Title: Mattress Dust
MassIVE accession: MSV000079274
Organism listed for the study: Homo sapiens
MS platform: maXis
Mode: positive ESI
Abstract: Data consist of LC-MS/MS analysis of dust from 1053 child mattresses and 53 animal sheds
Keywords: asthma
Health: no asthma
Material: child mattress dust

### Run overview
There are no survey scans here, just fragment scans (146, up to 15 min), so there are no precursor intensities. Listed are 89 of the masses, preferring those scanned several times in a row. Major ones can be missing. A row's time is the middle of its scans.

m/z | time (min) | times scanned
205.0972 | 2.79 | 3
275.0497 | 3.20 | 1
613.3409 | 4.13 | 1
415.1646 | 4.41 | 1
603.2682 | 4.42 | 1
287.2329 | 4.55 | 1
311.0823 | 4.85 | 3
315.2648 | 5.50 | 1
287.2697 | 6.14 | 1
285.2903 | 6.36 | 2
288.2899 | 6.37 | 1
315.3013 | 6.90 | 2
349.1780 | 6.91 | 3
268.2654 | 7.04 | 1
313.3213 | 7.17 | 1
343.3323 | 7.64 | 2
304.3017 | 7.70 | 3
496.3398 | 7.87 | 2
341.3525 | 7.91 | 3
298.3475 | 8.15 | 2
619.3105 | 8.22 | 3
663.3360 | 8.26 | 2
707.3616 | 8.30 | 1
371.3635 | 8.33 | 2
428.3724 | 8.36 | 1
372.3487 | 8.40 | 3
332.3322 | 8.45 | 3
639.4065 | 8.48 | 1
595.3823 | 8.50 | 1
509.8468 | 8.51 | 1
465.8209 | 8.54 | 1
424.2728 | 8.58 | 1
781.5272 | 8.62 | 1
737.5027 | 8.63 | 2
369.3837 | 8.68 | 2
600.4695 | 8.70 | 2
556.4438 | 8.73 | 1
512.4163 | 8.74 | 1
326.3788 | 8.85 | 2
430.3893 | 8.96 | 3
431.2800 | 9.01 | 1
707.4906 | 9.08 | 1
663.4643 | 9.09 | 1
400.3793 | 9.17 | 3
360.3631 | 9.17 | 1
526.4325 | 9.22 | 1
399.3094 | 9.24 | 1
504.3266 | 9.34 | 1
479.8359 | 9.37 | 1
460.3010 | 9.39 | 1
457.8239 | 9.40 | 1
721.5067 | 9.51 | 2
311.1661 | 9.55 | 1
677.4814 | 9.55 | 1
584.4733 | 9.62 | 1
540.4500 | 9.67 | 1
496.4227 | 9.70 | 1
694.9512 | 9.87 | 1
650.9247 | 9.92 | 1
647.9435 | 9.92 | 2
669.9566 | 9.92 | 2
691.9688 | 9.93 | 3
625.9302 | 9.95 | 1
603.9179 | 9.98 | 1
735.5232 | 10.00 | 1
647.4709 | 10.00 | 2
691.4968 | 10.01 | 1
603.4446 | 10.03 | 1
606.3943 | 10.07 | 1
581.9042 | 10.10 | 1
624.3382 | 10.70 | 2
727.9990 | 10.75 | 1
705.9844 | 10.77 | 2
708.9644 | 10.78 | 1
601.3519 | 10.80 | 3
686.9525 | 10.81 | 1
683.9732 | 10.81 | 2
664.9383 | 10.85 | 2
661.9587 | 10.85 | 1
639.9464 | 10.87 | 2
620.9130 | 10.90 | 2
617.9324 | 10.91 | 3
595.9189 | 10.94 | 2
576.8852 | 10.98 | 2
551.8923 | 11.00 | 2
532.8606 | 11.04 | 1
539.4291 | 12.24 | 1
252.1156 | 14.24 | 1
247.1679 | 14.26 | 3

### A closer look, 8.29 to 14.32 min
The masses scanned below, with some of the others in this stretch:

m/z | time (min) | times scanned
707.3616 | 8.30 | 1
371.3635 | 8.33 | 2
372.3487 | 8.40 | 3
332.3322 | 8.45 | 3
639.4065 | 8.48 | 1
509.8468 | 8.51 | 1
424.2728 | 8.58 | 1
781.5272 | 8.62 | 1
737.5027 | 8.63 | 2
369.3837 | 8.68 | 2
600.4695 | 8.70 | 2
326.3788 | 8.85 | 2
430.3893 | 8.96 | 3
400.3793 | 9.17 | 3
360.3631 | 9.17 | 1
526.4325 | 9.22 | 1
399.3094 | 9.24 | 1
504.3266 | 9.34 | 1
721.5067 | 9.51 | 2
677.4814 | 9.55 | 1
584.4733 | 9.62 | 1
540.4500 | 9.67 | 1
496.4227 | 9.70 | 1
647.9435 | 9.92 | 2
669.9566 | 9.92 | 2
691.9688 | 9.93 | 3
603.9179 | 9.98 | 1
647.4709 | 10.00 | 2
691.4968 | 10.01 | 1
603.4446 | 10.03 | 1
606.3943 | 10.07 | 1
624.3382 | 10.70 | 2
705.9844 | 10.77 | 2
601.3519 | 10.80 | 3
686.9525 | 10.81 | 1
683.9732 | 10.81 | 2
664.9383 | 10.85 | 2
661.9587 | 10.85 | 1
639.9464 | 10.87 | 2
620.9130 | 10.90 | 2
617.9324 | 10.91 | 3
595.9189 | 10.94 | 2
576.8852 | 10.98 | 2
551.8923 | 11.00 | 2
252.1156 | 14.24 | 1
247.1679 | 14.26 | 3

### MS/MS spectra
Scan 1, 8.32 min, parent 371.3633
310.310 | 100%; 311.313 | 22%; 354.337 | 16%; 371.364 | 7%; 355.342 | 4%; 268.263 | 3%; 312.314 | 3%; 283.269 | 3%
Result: C22H47N2O2+; most likely C22H46N2O2 as [M+H]+. No structure assigned.
Peak formulas, by exact mass:
m/z 310.310 C20H40NO+ (loss of C2H7NO)
m/z 354.337 C22H44NO2+ (loss of NH3)
m/z 371.364 C22H47N2O2+ (precursor)

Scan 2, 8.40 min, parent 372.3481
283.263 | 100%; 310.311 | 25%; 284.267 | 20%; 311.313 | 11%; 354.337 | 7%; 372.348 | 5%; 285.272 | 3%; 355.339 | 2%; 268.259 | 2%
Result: C22H46NO3+; most likely C22H45NO3 as [M+H]+. No structure assigned.
Ranked candidates for C22H46NO3 [M]+:
2-hexadecanoyloxyethyl-(2-hydroxyethyl)-dimethylazanium, CCCCCCCCCCCCCCCC(=O)OCC[N+](C)(C)CCO (0.11)
not listed (0.89)
Peak formulas, by exact mass:
m/z 283.263 C18H35O2+ (loss of C4H11NO)
m/z 310.311 C20H40NO+ (loss of C2H6O2)
m/z 354.337 C22H44NO2+ (loss of H2O)
m/z 372.348 C22H46NO3+ (precursor)

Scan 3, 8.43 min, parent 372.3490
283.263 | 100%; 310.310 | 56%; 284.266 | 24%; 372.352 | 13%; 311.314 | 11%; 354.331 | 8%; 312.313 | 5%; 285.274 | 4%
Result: C22H46NO3+; most likely C22H45NO3 as [M+H]+. No structure assigned.
Ranked candidates for C22H46NO3 [M]+:
2-hexadecanoyloxyethyl-(2-hydroxyethyl)-dimethylazanium, CCCCCCCCCCCCCCCC(=O)OCC[N+](C)(C)CCO (0.11)
not listed (0.89)
Peak formulas, by exact mass:
m/z 283.263 C18H35O2+ (loss of C4H11NO)
m/z 310.310 C20H40NO+ (loss of C2H6O2)

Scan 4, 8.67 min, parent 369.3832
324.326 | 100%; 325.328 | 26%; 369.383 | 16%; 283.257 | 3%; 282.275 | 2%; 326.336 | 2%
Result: [M+H]+ of C23H48N2O; probably Stearamidopropyl dimethylamine, CCCCCCCCCCCCCCCCCC(=O)NCCCN(C)C or a near isomer. Likely class: Fatty Acyls.
Peak formulas, by exact mass:
m/z 324.326 C21H42NO+ (loss of C2H7N)
m/z 369.383 C23H49N2O+ (precursor)

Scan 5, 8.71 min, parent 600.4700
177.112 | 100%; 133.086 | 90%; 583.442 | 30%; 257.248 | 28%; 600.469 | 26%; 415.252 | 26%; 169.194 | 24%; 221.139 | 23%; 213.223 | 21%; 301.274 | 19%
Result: Tentatively Polidocanol, CCCCCCCCCCCCOCCOCCOCCOCCOCCOCCOCCOCCOCCO or a related isomer (C30H62O10, [M+NH4]+).
Peak formulas, by exact mass:
m/z 133.086 C6H13O3+
m/z 169.194 C12H25+
m/z 213.223 C14H29O+
m/z 221.139 C10H21O5+
m/z 257.248 C16H33O2+
m/z 301.274 C18H37O3+
m/z 415.252 C18H39O10+
m/z 583.442 C30H63O10+ (loss of NH3)
m/z 600.469 C30H66NO10+ (precursor)

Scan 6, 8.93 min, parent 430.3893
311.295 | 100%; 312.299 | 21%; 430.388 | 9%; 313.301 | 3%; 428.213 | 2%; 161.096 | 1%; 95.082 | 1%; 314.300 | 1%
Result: Tentatively bis(2-hydroxyethyl)-methyl-(2-octadecanoyloxyethyl)azanium, CCCCCCCCCCCCCCCCCC(=O)OCC[N+](C)(CCO)CCO or a related isomer (C25H52NO4, [M]+).
Peak formulas, by exact mass:
m/z 311.295 C20H39O2+
m/z 430.388 C25H52NO4+ (precursor)

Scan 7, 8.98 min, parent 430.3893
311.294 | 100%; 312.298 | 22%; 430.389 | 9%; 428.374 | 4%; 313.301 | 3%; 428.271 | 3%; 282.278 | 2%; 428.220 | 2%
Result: Tentatively bis(2-hydroxyethyl)-methyl-(2-octadecanoyloxyethyl)azanium, CCCCCCCCCCCCCCCCCC(=O)OCC[N+](C)(CCO)CCO or a related isomer (C25H52NO4, [M]+).
Peak formulas, by exact mass:
m/z 311.294 C20H39O2+
m/z 430.389 C25H52NO4+ (precursor)

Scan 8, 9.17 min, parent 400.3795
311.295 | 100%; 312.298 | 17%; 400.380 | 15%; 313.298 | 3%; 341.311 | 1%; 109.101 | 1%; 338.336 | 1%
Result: Tentatively 2-hydroxyethyl-dimethyl-(2-octadecanoyloxyethyl)azanium, CCCCCCCCCCCCCCCCCC(=O)OCC[N+](C)(C)CCO or a related isomer (C24H50NO3, [M]+).
Peak formulas, by exact mass:
m/z 311.295 C20H39O2+ (loss of C4H11NO)
m/z 400.380 C24H50NO3+ (precursor)

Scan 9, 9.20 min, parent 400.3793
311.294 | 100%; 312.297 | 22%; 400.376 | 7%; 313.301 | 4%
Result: Tentatively 2-hydroxyethyl-dimethyl-(2-octadecanoyloxyethyl)azanium, CCCCCCCCCCCCCCCCCC(=O)OCC[N+](C)(C)CCO or a related isomer (C24H50NO3, [M]+).
Peak formulas, by exact mass:
m/z 311.294 C20H39O2+ (loss of C4H11NO)
m/z 400.376 C24H50NO3+ (precursor)

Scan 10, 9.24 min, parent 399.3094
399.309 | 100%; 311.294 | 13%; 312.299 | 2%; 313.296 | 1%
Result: Tentatively 2-[2-[2-(2-tridecan-7-yloxyethoxy)ethoxy]ethoxy]ethanol, CCCCCCC(CCCCCC)OCCOCCOCCOCCO or a related isomer (C21H44O5, [M+Na]+). Another ion of the same compound would help confirm this.
Peak formulas, by exact mass:
m/z 311.294 C20H39O2+
m/z 399.309 C21H44NaO5+ (precursor)

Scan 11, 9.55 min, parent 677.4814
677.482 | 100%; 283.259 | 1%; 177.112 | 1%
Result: Composition C34H70NaO11+; not identified further. Another ion of the same compound would help confirm this.

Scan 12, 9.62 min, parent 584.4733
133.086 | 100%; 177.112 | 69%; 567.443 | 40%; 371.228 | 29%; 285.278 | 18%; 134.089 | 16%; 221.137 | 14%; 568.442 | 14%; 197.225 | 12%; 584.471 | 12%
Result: Tentatively CCCCCCCCCCCCCCOCCOCCOCCOCCOCCOCCOCCOCCO or a related isomer (C30H62O9, [M+NH4]+).
Peak formulas, by exact mass:
m/z 133.086 C6H13O3+
m/z 197.225 C14H29+
m/z 221.137 C10H21O5+
m/z 285.278 C18H37O2+
m/z 371.228 C16H35O9+
m/z 567.443 C30H63O9+ (loss of NH3)
m/z 568.442 C29H62NO9+ (loss of CH4)
m/z 584.471 C30H66NO9+ (precursor)

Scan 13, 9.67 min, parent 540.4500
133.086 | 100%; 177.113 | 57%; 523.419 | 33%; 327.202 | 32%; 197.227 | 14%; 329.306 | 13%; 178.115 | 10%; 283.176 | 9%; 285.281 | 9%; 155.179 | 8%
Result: C28H62NO8+; most likely C28H58O8 as [M+NH4]+. No structure assigned. A better scan would help confirm this.
Ranked candidates for C28H58O8 [M+NH4]+:
CCCCCCCCCCCCCCOCCOCCOCCOCCOCCOCCOCCO (0.36)
not listed (0.64)
Peak formulas, by exact mass:
m/z 155.179 C11H23+
m/z 197.227 C14H29+
m/z 283.176 C12H27O7+
m/z 285.281 C18H37O2+
m/z 327.202 C14H31O8+
m/z 523.419 C28H59O8+ (loss of NH3)

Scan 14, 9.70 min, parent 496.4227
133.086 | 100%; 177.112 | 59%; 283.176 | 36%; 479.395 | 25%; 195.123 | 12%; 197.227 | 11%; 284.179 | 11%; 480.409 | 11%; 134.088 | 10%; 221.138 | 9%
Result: C26H58NO7+; most likely C26H54O7 as [M+NH4]+. No structure assigned. Likely class: Organooxygen compounds. A better scan would help confirm this.
Ranked candidates for C26H54O7 [M+NH4]+:
3,6,9,12,15,18-Hexaoxadotriacontan-1-ol, CCCCCCCCCCCCCCOCCOCCOCCOCCOCCOCCO (0.35)
CCCCCCCCCCCCC(C)OCCOCCOCCOCCOCCOCCO (in silico) (0.06)
not listed (0.59)
Peak formulas, by exact mass:
m/z 195.123 C8H19O5+
m/z 197.227 C14H29+
m/z 283.176 C12H27O7+
m/z 479.395 C26H55O7+ (loss of NH3)

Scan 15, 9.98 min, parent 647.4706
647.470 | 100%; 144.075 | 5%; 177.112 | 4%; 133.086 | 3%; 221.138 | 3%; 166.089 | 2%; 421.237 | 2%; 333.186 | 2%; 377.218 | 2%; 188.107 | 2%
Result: C33H68NaO10+; most likely C33H68O10 as [M+Na]+. No structure assigned.
Ranked candidates for C33H68O10 [M+Na]+:
CCCCCCCCCCCCCCCOCCOCCOCCOCCOCCOCCOCCOCCOCCO (0.39)
CCCCCCCCCCCCCOCCOCCOCCOCCOCCOCCOCCOCCOCCOCC (0.12)
CCCCCCCCCCCCOCC(C)OCC(C)OCC(C)OCCOCCOCCOCCOCCOCCO (0.05)
not listed (0.44)
Peak formulas, by exact mass:
m/z 133.086 C6H13O3+
m/z 221.138 C10H21O5+
m/z 377.218 C16H34NaO8+
m/z 421.237 C18H38NaO9+
m/z 647.470 C33H68NaO10+ (precursor)

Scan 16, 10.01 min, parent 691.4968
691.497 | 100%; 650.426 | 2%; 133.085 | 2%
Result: Ion formula probably C35H72NaO11+. Another ion of the same compound would help confirm this.

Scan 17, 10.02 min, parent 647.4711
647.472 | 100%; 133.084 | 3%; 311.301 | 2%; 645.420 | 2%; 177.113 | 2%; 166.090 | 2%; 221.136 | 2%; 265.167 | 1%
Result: C33H68NaO10+; most likely C33H68O10 as [M+Na]+. No structure assigned. A better scan would help confirm this.
Ranked candidates for C33H68O10 [M+Na]+:
CCCCCCCCCCCCCCCOCCOCCOCCOCCOCCOCCOCCOCCOCCO (0.17)
CCCCCCCCCCCCOCC(C)OCC(C)OCC(C)OCCOCCOCCOCCOCCOCCO (0.07)
CCCCCCCCCCCCCOCCOCCOCCOCCOCCOCCOCCOCCOCCOCC (0.06)
not listed (0.70)
Peak formulas, by exact mass:
m/z 133.084 C6H13O3+
m/z 221.136 C10H21O5+
m/z 265.167 C12H25O6+
m/z 647.472 C33H68NaO10+ (precursor)

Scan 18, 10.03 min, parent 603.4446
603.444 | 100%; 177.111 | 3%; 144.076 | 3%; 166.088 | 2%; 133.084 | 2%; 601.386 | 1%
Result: Ion formula probably C31H64NaO9+. A better scan would help confirm this.

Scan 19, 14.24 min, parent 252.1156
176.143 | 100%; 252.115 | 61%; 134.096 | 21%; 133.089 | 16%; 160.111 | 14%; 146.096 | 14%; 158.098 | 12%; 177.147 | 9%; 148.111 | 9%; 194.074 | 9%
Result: Ranked ion formulas (unconfirmed): C12H18N3OS+, score 0.36; C14H19ClNO+, score 0.09. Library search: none.

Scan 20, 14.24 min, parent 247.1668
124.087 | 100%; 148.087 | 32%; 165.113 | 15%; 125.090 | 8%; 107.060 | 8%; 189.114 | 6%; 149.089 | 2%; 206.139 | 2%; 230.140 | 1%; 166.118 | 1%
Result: Ion formula probably C12H19N6+.
Peak formulas, by exact mass:
m/z 107.060 C6H7N2+
m/z 124.087 C6H10N3+
m/z 148.087 C8H10N3+ (loss of C4H9N3)
m/z 165.113 C8H13N4+ (loss of C4H6N2)
m/z 189.114 C10H13N4+ (loss of C2H6N2)

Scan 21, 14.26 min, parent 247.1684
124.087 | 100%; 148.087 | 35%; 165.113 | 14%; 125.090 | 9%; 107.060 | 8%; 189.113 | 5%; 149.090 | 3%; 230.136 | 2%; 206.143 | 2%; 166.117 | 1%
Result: Ion formula probably C12H19N6+.
Peak formulas, by exact mass:
m/z 107.060 C6H7N2+
m/z 124.087 C6H10N3+
m/z 148.087 C8H10N3+ (loss of C4H9N3)
m/z 165.113 C8H13N4+ (loss of C4H6N2)
m/z 189.113 C10H13N4+ (loss of C2H6N2)

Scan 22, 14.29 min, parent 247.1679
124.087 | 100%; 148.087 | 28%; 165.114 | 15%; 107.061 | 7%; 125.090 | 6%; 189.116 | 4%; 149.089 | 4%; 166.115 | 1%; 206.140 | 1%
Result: Ion formula probably C12H19N6+.
Peak formulas, by exact mass:
m/z 107.061 C6H7N2+
m/z 124.087 C6H10N3+
m/z 148.087 C8H10N3+ (loss of C4H9N3)
m/z 165.114 C8H13N4+ (loss of C4H6N2)

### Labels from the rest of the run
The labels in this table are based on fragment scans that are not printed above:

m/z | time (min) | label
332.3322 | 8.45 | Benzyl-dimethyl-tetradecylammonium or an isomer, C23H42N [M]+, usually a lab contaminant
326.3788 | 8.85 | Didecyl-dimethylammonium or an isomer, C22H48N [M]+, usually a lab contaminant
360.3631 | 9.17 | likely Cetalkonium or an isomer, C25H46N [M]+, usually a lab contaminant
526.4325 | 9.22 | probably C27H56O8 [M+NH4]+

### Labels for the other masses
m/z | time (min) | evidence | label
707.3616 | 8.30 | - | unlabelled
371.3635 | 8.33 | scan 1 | probably C22H46N2O2 [M+H]+
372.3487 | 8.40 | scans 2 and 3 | probably C22H45NO3 [M+H]+
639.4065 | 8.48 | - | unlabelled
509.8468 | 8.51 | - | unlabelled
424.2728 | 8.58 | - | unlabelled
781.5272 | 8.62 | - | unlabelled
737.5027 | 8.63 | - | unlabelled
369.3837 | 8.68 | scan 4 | likely Stearamidopropyl dimethylamine or an isomer, C23H48N2O [M+H]+, usually a lab contaminant
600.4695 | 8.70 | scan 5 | tentatively Polidocanol or an isomer, C30H62O10 [M+NH4]+, usually a lab contaminant
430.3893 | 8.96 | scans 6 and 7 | tentatively bis(2-hydroxyethyl)-methyl-(2-octadecanoyloxyethyl)azanium or an isomer, C25H52NO4 [M]+, usually a lab contaminant
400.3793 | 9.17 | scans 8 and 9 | tentatively 2-hydroxyethyl-dimethyl-(2-octadecanoyloxyethyl)azanium or an isomer, C24H50NO3 [M]+, usually a lab contaminant
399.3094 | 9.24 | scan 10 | tentatively 2-[2-[2-(2-tridecan-7-yloxyethoxy)ethoxy]ethoxy]ethanol or an isomer, C21H44O5 [M+Na]+, usually a lab contaminant
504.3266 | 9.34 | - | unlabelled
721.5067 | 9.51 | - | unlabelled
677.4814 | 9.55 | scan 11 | probably C34H70NaO11+
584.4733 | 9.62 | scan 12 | tentatively CCCCCCCCCCCCCCOCCOCCOCCOCCOCCOCCOCCOCCO or an isomer, C30H62O9 [M+NH4]+, usually a lab contaminant
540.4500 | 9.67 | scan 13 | probably C28H58O8 [M+NH4]+
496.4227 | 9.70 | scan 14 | probably C26H54O7 [M+NH4]+
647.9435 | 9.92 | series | likely an ethoxylated polymer, one of a series with steps of C2H4O
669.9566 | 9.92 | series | likely an ethoxylated polymer, one of a series with steps of C2H4O
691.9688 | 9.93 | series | likely an ethoxylated polymer, one of a series with steps of C2H4O
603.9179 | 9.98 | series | likely an ethoxylated polymer, one of a series with steps of C2H4O
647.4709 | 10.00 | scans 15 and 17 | probably C33H68O10 [M+Na]+
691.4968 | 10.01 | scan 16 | tentatively C35H72NaO11+
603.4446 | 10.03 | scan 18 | tentatively C31H64NaO9+
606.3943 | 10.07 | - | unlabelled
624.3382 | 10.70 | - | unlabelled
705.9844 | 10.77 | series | likely an ethoxylated polymer, one of a series with steps of C2H4O
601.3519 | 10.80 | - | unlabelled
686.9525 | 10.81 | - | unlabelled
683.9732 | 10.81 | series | likely an ethoxylated polymer, one of a series with steps of C2H4O
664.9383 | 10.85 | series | likely an ethoxylated polymer, one of a series with steps of C2H4O
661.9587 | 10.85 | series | likely an ethoxylated polymer, one of a series with steps of C2H4O
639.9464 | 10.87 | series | likely an ethoxylated polymer, one of a series with steps of C2H4O
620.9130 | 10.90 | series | likely an ethoxylated polymer, one of a series with steps of C2H4O
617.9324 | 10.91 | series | likely an ethoxylated polymer, one of a series with steps of C2H4O
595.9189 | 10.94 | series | likely an ethoxylated polymer, one of a series with steps of C2H4O
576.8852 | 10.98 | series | likely an ethoxylated polymer, one of a series with steps of C2H4O
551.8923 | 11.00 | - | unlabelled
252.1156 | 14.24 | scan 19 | unlabelled
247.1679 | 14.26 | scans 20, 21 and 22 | tentatively C12H19N6+